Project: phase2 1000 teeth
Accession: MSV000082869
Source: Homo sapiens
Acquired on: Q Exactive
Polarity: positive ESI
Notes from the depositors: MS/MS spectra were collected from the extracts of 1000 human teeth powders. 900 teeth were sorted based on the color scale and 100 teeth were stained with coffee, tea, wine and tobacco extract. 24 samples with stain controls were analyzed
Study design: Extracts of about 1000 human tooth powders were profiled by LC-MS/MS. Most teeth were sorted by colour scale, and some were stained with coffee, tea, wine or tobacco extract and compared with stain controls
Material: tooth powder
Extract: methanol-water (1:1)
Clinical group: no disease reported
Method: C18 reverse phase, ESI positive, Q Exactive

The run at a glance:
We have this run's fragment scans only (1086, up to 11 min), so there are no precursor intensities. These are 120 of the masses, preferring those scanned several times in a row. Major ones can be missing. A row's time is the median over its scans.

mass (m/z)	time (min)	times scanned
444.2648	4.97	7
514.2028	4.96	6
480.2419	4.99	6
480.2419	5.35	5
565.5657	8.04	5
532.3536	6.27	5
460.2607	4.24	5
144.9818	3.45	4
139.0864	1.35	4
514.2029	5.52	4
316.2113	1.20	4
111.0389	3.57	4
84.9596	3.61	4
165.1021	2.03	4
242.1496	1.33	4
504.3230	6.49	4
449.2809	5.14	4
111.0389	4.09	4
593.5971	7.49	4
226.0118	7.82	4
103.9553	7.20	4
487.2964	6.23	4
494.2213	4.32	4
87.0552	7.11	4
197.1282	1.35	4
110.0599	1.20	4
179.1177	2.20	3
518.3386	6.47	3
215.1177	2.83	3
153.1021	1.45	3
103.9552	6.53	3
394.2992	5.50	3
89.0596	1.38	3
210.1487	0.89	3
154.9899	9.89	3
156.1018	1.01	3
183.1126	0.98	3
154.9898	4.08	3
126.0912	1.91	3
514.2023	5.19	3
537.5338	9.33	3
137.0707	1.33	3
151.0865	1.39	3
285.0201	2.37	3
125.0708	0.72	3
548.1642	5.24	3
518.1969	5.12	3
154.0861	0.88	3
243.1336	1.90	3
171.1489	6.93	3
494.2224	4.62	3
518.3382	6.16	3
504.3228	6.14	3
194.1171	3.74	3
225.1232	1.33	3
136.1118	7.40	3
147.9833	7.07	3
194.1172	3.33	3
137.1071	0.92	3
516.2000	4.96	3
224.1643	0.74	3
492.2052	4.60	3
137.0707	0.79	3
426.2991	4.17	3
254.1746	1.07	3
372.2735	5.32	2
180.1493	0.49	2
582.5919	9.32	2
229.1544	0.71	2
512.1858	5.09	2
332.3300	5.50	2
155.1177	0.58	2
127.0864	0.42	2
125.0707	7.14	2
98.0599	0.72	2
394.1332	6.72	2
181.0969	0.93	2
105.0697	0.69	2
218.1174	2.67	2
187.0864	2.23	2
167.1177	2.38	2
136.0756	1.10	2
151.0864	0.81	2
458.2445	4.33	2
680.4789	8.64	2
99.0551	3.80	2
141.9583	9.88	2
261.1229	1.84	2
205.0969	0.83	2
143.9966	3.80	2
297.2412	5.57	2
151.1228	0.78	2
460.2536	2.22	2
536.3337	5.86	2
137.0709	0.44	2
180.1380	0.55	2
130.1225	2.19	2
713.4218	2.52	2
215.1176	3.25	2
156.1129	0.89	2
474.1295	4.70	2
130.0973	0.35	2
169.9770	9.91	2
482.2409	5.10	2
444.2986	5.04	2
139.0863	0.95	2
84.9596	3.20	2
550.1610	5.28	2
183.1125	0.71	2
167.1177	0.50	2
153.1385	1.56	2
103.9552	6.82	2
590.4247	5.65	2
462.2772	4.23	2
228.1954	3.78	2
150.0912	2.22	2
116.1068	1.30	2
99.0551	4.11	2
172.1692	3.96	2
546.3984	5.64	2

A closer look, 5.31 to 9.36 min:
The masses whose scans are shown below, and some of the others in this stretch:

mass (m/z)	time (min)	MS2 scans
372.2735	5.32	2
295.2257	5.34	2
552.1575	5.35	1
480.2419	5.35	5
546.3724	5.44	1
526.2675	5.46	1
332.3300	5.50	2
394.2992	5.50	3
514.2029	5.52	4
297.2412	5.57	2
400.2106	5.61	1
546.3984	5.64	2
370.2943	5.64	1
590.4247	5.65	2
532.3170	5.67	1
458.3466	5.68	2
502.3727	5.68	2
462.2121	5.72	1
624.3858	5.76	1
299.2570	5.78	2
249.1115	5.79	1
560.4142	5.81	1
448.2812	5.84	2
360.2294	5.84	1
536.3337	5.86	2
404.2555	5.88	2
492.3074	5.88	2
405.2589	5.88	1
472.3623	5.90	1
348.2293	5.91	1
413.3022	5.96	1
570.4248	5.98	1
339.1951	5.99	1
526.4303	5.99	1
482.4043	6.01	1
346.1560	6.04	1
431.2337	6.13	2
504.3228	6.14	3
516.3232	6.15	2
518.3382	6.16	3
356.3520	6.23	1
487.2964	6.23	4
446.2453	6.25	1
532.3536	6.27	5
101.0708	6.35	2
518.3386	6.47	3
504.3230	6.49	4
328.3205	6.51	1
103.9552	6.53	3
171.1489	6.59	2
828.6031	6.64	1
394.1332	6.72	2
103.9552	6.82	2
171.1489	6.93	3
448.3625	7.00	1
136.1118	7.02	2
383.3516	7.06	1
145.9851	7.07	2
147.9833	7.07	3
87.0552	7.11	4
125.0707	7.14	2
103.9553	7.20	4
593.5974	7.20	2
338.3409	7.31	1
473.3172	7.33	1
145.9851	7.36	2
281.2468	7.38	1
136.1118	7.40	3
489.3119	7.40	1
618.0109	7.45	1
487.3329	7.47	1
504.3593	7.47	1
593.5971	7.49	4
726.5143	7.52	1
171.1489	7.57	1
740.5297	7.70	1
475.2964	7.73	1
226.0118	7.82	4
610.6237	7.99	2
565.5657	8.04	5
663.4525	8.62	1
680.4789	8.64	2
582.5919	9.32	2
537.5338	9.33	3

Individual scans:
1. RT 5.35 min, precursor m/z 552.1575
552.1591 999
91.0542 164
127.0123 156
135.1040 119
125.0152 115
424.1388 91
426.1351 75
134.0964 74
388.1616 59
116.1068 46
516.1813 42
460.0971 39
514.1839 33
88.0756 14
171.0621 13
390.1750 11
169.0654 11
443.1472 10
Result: Losses from the precursor: HCl to 516.1813. Fragments with one fitting formula: 134.0964 C9H12N+, 116.1068 C6H14NO+, 91.0542 C7H7+, 88.0756 C4H10NO+. No formula scored well. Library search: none.

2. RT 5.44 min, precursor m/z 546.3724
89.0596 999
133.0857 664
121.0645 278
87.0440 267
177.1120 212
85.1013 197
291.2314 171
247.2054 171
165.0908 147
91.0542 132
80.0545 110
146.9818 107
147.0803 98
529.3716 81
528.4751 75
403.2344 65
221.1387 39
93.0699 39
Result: Fragments with one fitting formula: 133.0857 C6H13O3+, 121.0645 C8H9O+, 91.0542 C7H7+, 89.0596 C4H9O2+, 87.0440 C4H7O2+, 85.1013 C6H13+. Ranked ion formulas (unconfirmed): C27H52N3O8+ 0.10. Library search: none.

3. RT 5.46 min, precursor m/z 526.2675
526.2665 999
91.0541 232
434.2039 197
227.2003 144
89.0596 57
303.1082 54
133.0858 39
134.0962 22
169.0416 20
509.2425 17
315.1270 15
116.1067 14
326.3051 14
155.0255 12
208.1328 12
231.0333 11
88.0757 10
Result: Best ion formula, uncertain: C30H37N3NaO4+.
Fragment ions: 526.2665: C30H37N3NaO4+ precursor | 509.2425: C30H34N2NaO4+ loss of NH3 | 434.2039: C23H29N3NaO4+ loss of C7H8 | 227.2003: C14H27O2+ | 208.1328: C12H18NO2+ | 134.0962: C9H12N+ | 116.1067: C6H14NO+ | 91.0541: C7H7+ | 88.0757: C4H10NO+

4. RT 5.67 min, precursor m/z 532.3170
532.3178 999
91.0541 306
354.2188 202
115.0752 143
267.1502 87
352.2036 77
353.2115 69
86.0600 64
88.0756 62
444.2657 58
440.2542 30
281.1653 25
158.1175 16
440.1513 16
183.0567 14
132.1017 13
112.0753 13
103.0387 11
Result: Fragments with one fitting formula: 158.1175 C8H16NO2+, 115.0752 C6H11O2+, 91.0541 C7H7+, 88.0756 C4H10NO+, 86.0600 C4H8NO+. Ranked ion formulas (unconfirmed): C30H47NO5P+ 0.20. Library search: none.

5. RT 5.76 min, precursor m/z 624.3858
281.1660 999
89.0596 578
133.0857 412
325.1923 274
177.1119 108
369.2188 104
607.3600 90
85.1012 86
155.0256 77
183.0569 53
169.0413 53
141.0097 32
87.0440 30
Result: Formula only (level 4): ion C30H59NO10P+; adduct uncertain.
Fragment ions: 607.3600: C30H56O10P+ loss of NH3 | 325.1923: C18H30O3P+ | 177.1119: C8H17O4+ | 133.0857: C6H13O3+ | 89.0596: C4H9O2+ | 85.1012: C6H13+

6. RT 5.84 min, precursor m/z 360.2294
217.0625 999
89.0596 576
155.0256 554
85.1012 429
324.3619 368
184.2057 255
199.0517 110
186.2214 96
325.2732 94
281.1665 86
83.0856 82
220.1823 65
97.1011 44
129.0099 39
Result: Ion formula C19H35ClNO3+; adduct and structure open.
Fragment ions: 281.1665: C17H26ClO+ | 220.1823: C12H27ClN+ loss of C7H8O3 | 217.0625: C10H14ClO3+ loss of C9H21N | 186.2214: C12H28N+ loss of C7H7ClO3 | 184.2057: C12H26N+ loss of C7H9ClO3 | 155.0256: C8H8ClO+ | 97.1011: C7H13+ | 85.1012: C6H13+ | 83.0856: C6H11+

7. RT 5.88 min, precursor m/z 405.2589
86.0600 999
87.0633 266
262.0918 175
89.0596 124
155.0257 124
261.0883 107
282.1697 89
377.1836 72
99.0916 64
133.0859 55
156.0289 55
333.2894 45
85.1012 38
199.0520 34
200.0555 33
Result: Best ion formula, uncertain: C21H39ClNO4+. The selected precursor is its M+1 isotope peak.

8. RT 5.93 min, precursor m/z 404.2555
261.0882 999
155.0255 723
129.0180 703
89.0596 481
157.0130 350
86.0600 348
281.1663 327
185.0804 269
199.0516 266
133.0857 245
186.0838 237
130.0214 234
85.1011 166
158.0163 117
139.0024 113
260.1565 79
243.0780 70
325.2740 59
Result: Ion formula C21H39ClNO4+; adduct and structure open. This scan alone may not settle the call.
Fragment ions: 325.2740: C20H37O3+ loss of CH2ClNO | 261.0882: C12H18ClO4+ loss of C9H21N | 199.0516: C10H12ClO2+ | 185.0804: C9H13O4+ | 155.0255: C8H8ClO+ | 129.0180: C5H5O4+ | 85.1011: C6H13+

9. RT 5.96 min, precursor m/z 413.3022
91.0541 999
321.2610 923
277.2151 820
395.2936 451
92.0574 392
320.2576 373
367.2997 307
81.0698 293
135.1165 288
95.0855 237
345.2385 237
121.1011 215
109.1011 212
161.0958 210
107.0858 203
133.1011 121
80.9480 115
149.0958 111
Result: Ion formula C27H41O3+; adduct and structure open.
Fragment ions: 395.2936: C27H39O2+ loss of H2O | 367.2997: C26H39O+ loss of CH2O2 | 277.2151: C18H29O2+ loss of C9H12O | 161.0958: C11H13O+ | 149.0958: C10H13O+ | 135.1165: C10H15+ | 133.1011: C10H13+ | 121.1011: C9H13+ | 109.1011: C8H13+ | 107.0858: C8H11+ | 95.0855: C7H11+ | 91.0541: C7H7+ | 81.0698: C6H9+

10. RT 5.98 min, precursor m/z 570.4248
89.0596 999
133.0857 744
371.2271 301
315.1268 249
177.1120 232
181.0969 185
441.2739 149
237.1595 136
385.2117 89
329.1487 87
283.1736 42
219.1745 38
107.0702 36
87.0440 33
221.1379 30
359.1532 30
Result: [M+NH4]+ of C34H52N2O4: Antioxidant 1024, CC(C)(C)c1cc(CCC(=O)NNC(=O)CCc2cc(C(C)(C)C)c(O)c(C(C)(C)C)c2)cc(C(C)(C)C)c1O.
Possible structures for C34H52N2O4 [M+NH4]+ (probability): Antioxidant 1024, CC(C)(C)c1cc(CCC(=O)NNC(=O)CCc2cc(C(C)(C)C)c(O)c(C(C)(C)C)c2)cc(C(C)(C)C)c1O (0.91) | other (0.09)
Fragment ions: 441.2739: C26H37N2O4+ loss of C8H19N | 385.2117: C22H29N2O4+ loss of C12H27N | 329.1487: C18H21N2O4+ | 237.1595: C13H21N2O2+ | 181.0969: C9H13N2O2+

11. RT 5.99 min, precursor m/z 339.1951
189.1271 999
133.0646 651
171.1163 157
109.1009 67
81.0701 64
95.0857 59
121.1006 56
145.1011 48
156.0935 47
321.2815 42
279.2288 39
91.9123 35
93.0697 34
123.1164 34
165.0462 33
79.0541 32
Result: Best ion formula, uncertain: C22H27O3+.
Fragment ions: 189.1271: C13H17O+ loss of C9H10O2 | 171.1163: C13H15+ loss of C9H12O3 | 145.1011: C11H13+ loss of C11H14O3 | 133.0646: C9H9O+ | 121.1006: C9H13+ | 109.1009: C8H13+ | 95.0857: C7H11+ | 81.0701: C6H9+

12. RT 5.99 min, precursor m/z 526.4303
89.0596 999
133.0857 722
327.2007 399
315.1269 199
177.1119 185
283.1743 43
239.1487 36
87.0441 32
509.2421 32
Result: Ion C27H60NO8+, likely [M+NH4]+ of C27H56O8; structure open. Class: Organooxygen compounds.
Possible structures for C27H56O8 [M+NH4]+ (probability): CCCCCCCCCCCCCOCCOCCOCCOCCOCCOCCOCCO (0.19) | CCCCCCCCCCCC(C)OCCOCCOCCOCCOCCOCCOCCO (in silico) (0.10) | other (0.71)
Fragment ions: 327.2007: C14H31O8+ loss of C13H29N | 283.1743: C12H27O7+

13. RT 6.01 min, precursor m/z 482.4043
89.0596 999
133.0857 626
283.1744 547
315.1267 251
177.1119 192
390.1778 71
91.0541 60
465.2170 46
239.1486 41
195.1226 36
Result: Ion C25H56NO7+, likely [M+NH4]+ of C25H52O7; structure open. Class: Organooxygen compounds.
Possible structures for C25H52O7 [M+NH4]+ (probability): CCCCCCCCCCCCCOCCOCCOCCOCCOCCOCCO (0.21) | CCCCCCCCCCCC(C)OCCOCCOCCOCCOCCOCCO (in silico) (0.06) | other (0.73)
Fragment ions: 283.1744: C12H27O7+ loss of C13H29N | 239.1486: C10H23O6+ | 91.0541: C7H7+

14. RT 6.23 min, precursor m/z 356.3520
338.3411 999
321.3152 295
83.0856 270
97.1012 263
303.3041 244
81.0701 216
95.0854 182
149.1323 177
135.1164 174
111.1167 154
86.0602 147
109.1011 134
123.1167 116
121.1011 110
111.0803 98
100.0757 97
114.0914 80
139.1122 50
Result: Ion formula C22H46NO2+; adduct and structure open. Class: Fatty Acyls.
Fragment ions: 338.3411: C22H44NO+ loss of H2O | 321.3152: C22H41O+ loss of H2O + NH3 | 303.3041: C22H39+ loss of 2 H2O + NH3 | 149.1323: C11H17+ | 139.1122: C9H15O+ | 135.1164: C10H15+ | 123.1167: C9H15+ | 121.1011: C9H13+ | 114.0914: C6H12NO+ | 111.1167: C8H15+ | 111.0803: C7H11O+ | 109.1011: C8H13+ | 100.0757: C5H10NO+ | 97.1012: C7H13+ | 95.0854: C7H11+ | 86.0602: C4H8NO+ | 83.0856: C6H11+ | 81.0701: C6H9+

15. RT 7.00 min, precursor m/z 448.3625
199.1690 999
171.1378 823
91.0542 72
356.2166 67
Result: Ion formula C24H50NO6+; adduct and structure open.
Possible structures for C24H46O6 [M+NH4]+ (probability): 2-[2-(2-octanoyloxyethoxy)ethoxy]ethyl decanoate, CCCCCCCCCC(=O)OCCOCCOCCOC(=O)CCCCCCC (0.15) | 2-[2-[2-(2-ethylhexanoyloxy)ethoxy]ethoxy]ethyl decanoate, CCCCCCCCCC(=O)OCCOCCOCCOC(=O)C(CC)CCCC (0.05) | other (0.80)
Fragment ions: 199.1690: C12H23O2+ | 171.1378: C10H19O2+ | 91.0542: C7H7+

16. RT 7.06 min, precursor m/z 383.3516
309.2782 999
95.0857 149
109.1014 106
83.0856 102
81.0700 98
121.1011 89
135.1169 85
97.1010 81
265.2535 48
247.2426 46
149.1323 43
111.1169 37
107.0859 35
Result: Ion formula C24H47O3+; adduct and structure open. Class: Fatty Acyls.
Fragment ions: 309.2782: C20H37O2+ loss of C4H10O | 265.2535: C18H33O+ loss of C6H14O2 | 149.1323: C11H17+ | 135.1169: C10H15+ | 121.1011: C9H13+ | 109.1014: C8H13+ | 97.1010: C7H13+ | 95.0857: C7H11+ | 83.0856: C6H11+ | 81.0700: C6H9+

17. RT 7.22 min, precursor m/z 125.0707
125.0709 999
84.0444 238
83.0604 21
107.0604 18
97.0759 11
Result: Ion formula C6H9N2O+; adduct and structure open.
Fragment ions: 125.0709: C6H9N2O+ precursor | 107.0604: C6H7N2+ loss of H2O | 97.0759: C5H9N2+ loss of CO | 84.0444: C4H6NO+ loss of C2H3N | 83.0604: C4H7N2+ loss of C2H2O

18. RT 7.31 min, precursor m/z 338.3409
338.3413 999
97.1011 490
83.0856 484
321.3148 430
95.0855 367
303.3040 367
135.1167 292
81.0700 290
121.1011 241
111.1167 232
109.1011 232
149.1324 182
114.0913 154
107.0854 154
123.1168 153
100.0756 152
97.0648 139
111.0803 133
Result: Ion C22H44NO+, likely [M+H]+ of C22H43NO; structure open. Class: Fatty Acyls.
Fragment ions: 338.3413: C22H44NO+ precursor | 321.3148: C22H41O+ loss of NH3 | 303.3040: C22H39+ loss of H2O + NH3 | 149.1324: C11H17+ | 135.1167: C10H15+ | 123.1168: C9H15+ | 121.1011: C9H13+ | 114.0913: C6H12NO+ | 111.1167: C8H15+ | 111.0803: C7H11O+ | 109.1011: C8H13+ | 107.0854: C8H11+ | 100.0756: C5H10NO+ | 97.1011: C7H13+ | 97.0648: C6H9O+ | 95.0855: C7H11+ | 83.0856: C6H11+ | 81.0700: C6H9+

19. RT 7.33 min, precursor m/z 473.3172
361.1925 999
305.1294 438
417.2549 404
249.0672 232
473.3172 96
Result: Ion C29H46O3P+, likely [M+H]+ of C29H45O3P; structure open. Class: Benzene and substituted derivatives.
Possible structures for C29H45O3P [M+H]+ (probability): CC(C)(C)c1ccc(OP(C)(=O)Oc2ccc(C(C)(C)C)cc2C(C)(C)C)c(C(C)(C)C)c1 (0.25) | bis(2,4-ditert-butylphenyl) methyl phosphite, COP(Oc1ccc(C(C)(C)C)cc1C(C)(C)C)Oc1ccc(C(C)(C)C)cc1C(C)(C)C (0.14) | Cc1cc(C(C)(C)C)c(OP(O)Oc2ccc(C(C)(C)C)cc2C(C)(C)C)c(C(C)(C)C)c1 (0.11) | other (0.50)
Fragment ions: 473.3172: C29H46O3P+ precursor | 417.2549: C25H38O3P+ loss of C4H8 | 361.1925: C21H30O3P+ loss of C8H16 | 305.1294: C17H22O3P+ loss of C12H24 | 249.0672: C13H14O3P+

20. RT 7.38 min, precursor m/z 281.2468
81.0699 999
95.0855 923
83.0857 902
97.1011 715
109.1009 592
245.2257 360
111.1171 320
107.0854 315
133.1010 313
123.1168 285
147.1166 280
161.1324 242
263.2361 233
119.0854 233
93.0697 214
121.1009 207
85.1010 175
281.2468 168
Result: Ion formula C18H33O2+; adduct and structure open. Class: Fatty Acyls.
Fragment ions: 281.2468: C18H33O2+ precursor | 263.2361: C18H31O+ loss of H2O | 245.2257: C18H29+ loss of 2 H2O | 147.1166: C11H15+ | 133.1010: C10H13+ | 123.1168: C9H15+ loss of C9H18O2 | 121.1009: C9H13+ loss of C9H20O2 | 119.0854: C9H11+ | 111.1171: C8H15+ loss of C10H18O2 | 109.1009: C8H13+ loss of C10H20O2 | 107.0854: C8H11+ loss of C10H22O2 | 97.1011: C7H13+ loss of C11H20O2 | 95.0855: C7H11+ loss of C11H22O2 | 93.0697: C7H9+ loss of C11H24O2 | 85.1010: C6H13+ loss of C12H20O2 | 83.0857: C6H11+ loss of C12H22O2 | 81.0699: C6H9+

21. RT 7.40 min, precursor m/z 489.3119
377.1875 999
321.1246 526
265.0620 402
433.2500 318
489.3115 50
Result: Ion C29H46O4P+, likely [M+H]+ of C29H45O4P; structure open. Class: Organic phosphoric acids and derivatives.
Fragment ions: 489.3115: C29H46O4P+ precursor | 433.2500: C25H38O4P+ loss of C4H8 | 377.1875: C21H30O4P+ loss of C8H16 | 321.1246: C17H22O4P+ loss of C12H24 | 265.0620: C13H14O4P+

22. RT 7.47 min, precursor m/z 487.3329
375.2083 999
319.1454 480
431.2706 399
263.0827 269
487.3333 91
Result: Ion C30H48O3P+, likely [M+H]+ of C30H47O3P; structure open. Class: Benzene and substituted derivatives.
Possible structures for C30H47O3P [M+H]+ (probability): CCP(=O)(Oc1ccc(C(C)(C)C)cc1C(C)(C)C)Oc1ccc(C(C)(C)C)cc1C(C)(C)C (in silico) (0.08) | bis(2,4-ditert-butyl-6-methylphenyl) hydrogen phosphite, Cc1cc(C(C)(C)C)cc(C(C)(C)C)c1OP(O)Oc1c(C)cc(C(C)(C)C)cc1C(C)(C)C (0.06) | bis(2,4-ditert-butylphenyl) ethyl phosphite, CCOP(Oc1ccc(C(C)(C)C)cc1C(C)(C)C)Oc1ccc(C(C)(C)C)cc1C(C)(C)C (0.04) | bis(2,6-ditert-butyl-4-methylphenyl) hydrogen phosphite, Cc1cc(C(C)(C)C)c(OP(O)Oc2c(C(C)(C)C)cc(C)cc2C(C)(C)C)c(C(C)(C)C)c1 (0.04) | other (0.78)
Fragment ions: 487.3333: C30H48O3P+ precursor | 431.2706: C26H40O3P+ loss of C4H8 | 375.2083: C22H32O3P+ loss of C8H16 | 319.1454: C18H24O3P+ loss of C12H24 | 263.0827: C14H16O3P+

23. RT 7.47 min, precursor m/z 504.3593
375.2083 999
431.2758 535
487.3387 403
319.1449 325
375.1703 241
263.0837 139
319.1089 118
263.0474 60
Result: Elutes with scan 22, and the two masses fit one molecule, C30H47O3P, as [M+H]+ there and [M+NH4]+ here. That would make the ion C30H51NO3P+.
Fragment ions: 375.2083: C22H32O3P+ loss of C8H19N | 319.1449: C18H24O3P+ loss of C12H27N | 263.0837: C14H16O3P+

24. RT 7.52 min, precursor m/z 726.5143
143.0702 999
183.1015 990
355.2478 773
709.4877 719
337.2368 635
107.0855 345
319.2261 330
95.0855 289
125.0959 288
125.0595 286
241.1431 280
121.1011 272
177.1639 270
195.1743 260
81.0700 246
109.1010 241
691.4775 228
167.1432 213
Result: Ion formula C40H72NO10+; adduct and structure open.
Fragment ions: 709.4877: C40H69O10+ loss of NH3 | 691.4775: C40H67O9+ loss of H2O + NH3 | 355.2478: C20H35O5+ | 337.2368: C20H33O4+ | 319.2261: C20H31O3+ | 241.1431: C13H21O4+ | 195.1743: C13H23O+ | 183.1015: C10H15O3+ | 177.1639: C13H21+ | 167.1432: C11H19O+ | 143.0702: C7H11O3+ | 125.0959: C8H13O+ | 125.0595: C7H9O2+ | 121.1011: C9H13+ | 109.1010: C8H13+ | 107.0855: C8H11+ | 95.0855: C7H11+ | 81.0700: C6H9+

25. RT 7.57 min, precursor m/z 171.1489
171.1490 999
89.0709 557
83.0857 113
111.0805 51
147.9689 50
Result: Ion C9H19N2O+, likely [M+H]+ of C9H18N2O; structure open.
Fragment ions: 171.1490: C9H19N2O+ precursor | 111.0805: C7H11O+ loss of C2H8N2 | 89.0709: C3H9N2O+ loss of C6H10 | 83.0857: C6H11+ loss of C3H8N2O

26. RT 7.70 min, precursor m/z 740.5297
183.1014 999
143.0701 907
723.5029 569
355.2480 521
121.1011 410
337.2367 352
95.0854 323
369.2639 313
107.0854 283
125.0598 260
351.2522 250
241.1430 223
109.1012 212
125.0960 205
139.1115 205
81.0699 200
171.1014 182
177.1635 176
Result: Ion C41H74NO10+, likely [M+NH4]+ of C41H70O10; structure open.
Fragment ions: 723.5029: C41H71O10+ loss of NH3 | 369.2639: C21H37O5+ | 355.2480: C20H35O5+ | 351.2522: C21H35O4+ | 337.2367: C20H33O4+ | 241.1430: C13H21O4+ | 183.1014: C10H15O3+ | 177.1635: C13H21+ | 171.1014: C9H15O3+ | 143.0701: C7H11O3+ | 139.1115: C9H15O+ | 125.0960: C8H13O+ | 125.0598: C7H9O2+ | 121.1011: C9H13+ | 109.1012: C8H13+ | 107.0854: C8H11+ | 95.0854: C7H11+ | 81.0699: C6H9+

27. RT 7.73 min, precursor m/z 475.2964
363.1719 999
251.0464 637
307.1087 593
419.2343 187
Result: Ion C28H44O4P+, likely [M+H]+ of C28H43O4P; structure open. Class: Organic phosphoric acids and derivatives.
Possible structures for C28H43O4P [M+H]+ (probability): bis(2,4-ditert-butylphenyl) hydrogen phosphate, CC(C)(C)c1ccc(OP(=O)(O)Oc2ccc(C(C)(C)C)cc2C(C)(C)C)c(C(C)(C)C)c1 (0.36) | other (0.64)
Fragment ions: 419.2343: C24H36O4P+ loss of C4H8 | 363.1719: C20H28O4P+ loss of C8H16 | 307.1087: C16H20O4P+ loss of C12H24 | 251.0464: C12H12O4P+

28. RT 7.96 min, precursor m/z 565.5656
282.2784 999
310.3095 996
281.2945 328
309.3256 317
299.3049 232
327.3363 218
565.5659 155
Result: Ion formula C36H73N2O2+; adduct and structure open. Class: Fatty Acyls.
Fragment ions: 565.5659: C36H73N2O2+ precursor | 327.3363: C20H43N2O+ | 310.3095: C20H40NO+ | 309.3256: C20H41N2+ | 299.3049: C18H39N2O+ | 282.2784: C18H36NO+ | 281.2945: C18H37N2+

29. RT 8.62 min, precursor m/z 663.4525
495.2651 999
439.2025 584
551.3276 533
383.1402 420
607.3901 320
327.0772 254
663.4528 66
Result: [M+H]+ of Tris(2,4-di-tert-butylphenyl)phosphate (C42H63O4P); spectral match. c1cc(OP(=O)(Oc2ccc(C(C)(C)C)cc2C(C)(C)C)Oc2ccc(C(C)(C)C)cc2C(C)(C)C)c(C(C)(C)C)cc1C(C)(C)C. Compound class: Organic acids and derivatives / Organic phosphoric acids and derivatives.
Fragment ions: 663.4528: C42H64O4P+ precursor | 607.3901: C38H56O4P+ loss of C4H8 | 551.3276: C34H48O4P+ loss of C8H16 | 495.2651: C30H40O4P+ loss of C12H24 | 439.2025: C26H32O4P+ | 383.1402: C22H24O4P+

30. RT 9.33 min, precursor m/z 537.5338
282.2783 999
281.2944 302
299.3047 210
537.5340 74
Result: Ion formula C34H69N2O2+; adduct and structure open. Class: Fatty Acyls.
Fragment ions: 537.5340: C34H69N2O2+ precursor | 299.3047: C18H39N2O+ | 282.2783: C18H36NO+ | 281.2944: C18H37N2+

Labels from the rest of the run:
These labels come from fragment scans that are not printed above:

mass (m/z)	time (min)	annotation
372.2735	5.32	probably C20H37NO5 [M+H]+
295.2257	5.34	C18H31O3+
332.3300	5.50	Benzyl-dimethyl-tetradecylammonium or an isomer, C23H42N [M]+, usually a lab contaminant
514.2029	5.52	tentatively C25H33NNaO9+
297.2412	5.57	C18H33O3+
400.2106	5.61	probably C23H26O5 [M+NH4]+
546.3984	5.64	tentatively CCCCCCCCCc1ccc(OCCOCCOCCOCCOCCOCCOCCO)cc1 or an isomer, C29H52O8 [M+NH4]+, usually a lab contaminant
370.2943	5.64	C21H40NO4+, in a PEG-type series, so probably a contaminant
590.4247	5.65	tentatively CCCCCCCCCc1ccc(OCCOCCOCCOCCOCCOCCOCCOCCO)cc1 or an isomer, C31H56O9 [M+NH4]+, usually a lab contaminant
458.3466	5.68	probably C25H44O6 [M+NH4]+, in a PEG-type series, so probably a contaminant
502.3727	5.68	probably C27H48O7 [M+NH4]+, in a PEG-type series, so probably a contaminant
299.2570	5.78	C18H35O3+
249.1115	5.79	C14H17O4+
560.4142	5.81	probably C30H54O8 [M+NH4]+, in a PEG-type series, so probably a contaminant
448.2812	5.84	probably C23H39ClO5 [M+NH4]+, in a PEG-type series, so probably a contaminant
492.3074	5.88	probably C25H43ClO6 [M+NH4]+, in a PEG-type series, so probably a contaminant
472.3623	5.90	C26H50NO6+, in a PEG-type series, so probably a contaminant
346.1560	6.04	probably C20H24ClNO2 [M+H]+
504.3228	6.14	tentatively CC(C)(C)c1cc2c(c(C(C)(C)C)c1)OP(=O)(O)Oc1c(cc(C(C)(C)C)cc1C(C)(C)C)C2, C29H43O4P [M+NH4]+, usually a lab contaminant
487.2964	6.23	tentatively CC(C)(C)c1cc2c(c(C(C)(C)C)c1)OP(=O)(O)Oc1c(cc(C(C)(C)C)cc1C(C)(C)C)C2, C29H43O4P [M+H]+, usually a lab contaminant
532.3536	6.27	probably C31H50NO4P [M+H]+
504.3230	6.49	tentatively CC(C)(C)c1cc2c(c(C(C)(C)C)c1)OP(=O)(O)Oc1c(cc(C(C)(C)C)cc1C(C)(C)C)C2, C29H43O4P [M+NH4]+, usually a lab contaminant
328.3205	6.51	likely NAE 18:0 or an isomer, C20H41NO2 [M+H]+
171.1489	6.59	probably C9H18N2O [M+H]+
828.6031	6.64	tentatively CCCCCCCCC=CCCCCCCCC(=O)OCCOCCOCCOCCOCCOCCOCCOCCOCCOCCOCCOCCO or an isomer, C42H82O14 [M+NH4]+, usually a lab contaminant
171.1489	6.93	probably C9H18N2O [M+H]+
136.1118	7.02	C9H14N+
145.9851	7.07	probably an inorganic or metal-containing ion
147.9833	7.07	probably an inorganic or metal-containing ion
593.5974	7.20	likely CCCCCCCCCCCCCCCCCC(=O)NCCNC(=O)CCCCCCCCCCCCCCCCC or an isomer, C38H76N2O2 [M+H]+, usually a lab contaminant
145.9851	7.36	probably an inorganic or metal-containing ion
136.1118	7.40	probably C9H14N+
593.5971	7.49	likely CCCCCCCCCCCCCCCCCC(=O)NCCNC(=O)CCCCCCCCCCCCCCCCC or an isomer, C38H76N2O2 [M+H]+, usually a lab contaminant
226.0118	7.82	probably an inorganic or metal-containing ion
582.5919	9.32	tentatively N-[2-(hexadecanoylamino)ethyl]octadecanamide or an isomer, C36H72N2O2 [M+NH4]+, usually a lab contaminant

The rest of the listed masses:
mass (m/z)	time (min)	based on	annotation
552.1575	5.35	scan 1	not assigned
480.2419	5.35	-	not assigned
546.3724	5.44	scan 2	not assigned
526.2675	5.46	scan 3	tentatively C30H37N3NaO4+
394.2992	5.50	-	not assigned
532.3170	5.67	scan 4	not assigned
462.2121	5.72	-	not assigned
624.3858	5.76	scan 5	C30H59NO10P+, in a PEG-type series, so probably a contaminant
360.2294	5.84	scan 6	C19H35ClNO3+, in a PEG-type series, so probably a contaminant
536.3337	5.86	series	probably an ethoxylated polymer, in a series 44.026 Da apart in neutral mass
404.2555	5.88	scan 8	probably C21H39ClNO4+, in a PEG-type series, so probably a contaminant
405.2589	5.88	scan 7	perhaps an isotope peak of C21H39ClNO4+
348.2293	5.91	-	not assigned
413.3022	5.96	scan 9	C27H41O3+
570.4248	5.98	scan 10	Antioxidant 1024, C34H52N2O4 [M+NH4]+, usually a lab contaminant
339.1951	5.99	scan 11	tentatively C22H27O3+
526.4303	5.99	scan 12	probably C27H56O8 [M+NH4]+
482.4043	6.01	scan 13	probably C25H52O7 [M+NH4]+
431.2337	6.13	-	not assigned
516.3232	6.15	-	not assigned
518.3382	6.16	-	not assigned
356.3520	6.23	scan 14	C22H46NO2+
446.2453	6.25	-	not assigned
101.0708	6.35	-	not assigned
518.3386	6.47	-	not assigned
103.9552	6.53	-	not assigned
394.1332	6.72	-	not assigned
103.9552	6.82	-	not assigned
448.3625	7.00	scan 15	C24H50NO6+
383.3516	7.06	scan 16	C24H47O3+
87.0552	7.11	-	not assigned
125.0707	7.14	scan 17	C6H9N2O+
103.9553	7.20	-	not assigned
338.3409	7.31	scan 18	probably C22H43NO [M+H]+
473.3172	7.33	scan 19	probably C29H45O3P [M+H]+
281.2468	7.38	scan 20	C18H33O2+
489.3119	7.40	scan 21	probably C29H45O4P [M+H]+
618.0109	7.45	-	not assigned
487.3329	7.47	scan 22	probably C30H47O3P [M+H]+
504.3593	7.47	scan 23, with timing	probably [M+NH4]+ of the molecule that gives 487.3329 (C30H47O3P)
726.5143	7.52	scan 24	C40H72NO10+
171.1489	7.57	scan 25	probably C9H18N2O [M+H]+
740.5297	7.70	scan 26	probably C41H70O10 [M+NH4]+
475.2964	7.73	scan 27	probably C28H43O4P [M+H]+
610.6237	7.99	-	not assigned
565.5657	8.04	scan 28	C36H73N2O2+
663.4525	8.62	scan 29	putatively Tris(2,4-di-tert-butylphenyl)phosphate, C42H63O4P [M+H]+, usually a lab contaminant
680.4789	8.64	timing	probably [M+NH4]+ of the molecule that gives 663.4525 (putatively Tris(2,4-di-tert-butylphenyl)phosphate), usually a lab contaminant
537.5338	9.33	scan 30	C34H69N2O2+

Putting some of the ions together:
- At 7.47 min, 2 masses probably come from one molecule, C30H47O3P: 487.3329 [M+H]+ and 504.3593 [M+NH4]+.
- At 8.62 min, 2 masses probably come from one molecule, putatively Tris(2,4-di-tert-butylphenyl)phosphate (C42H63O4P), usually a lab contaminant: 663.4525 [M+H]+ and 680.4789 [M+NH4]+.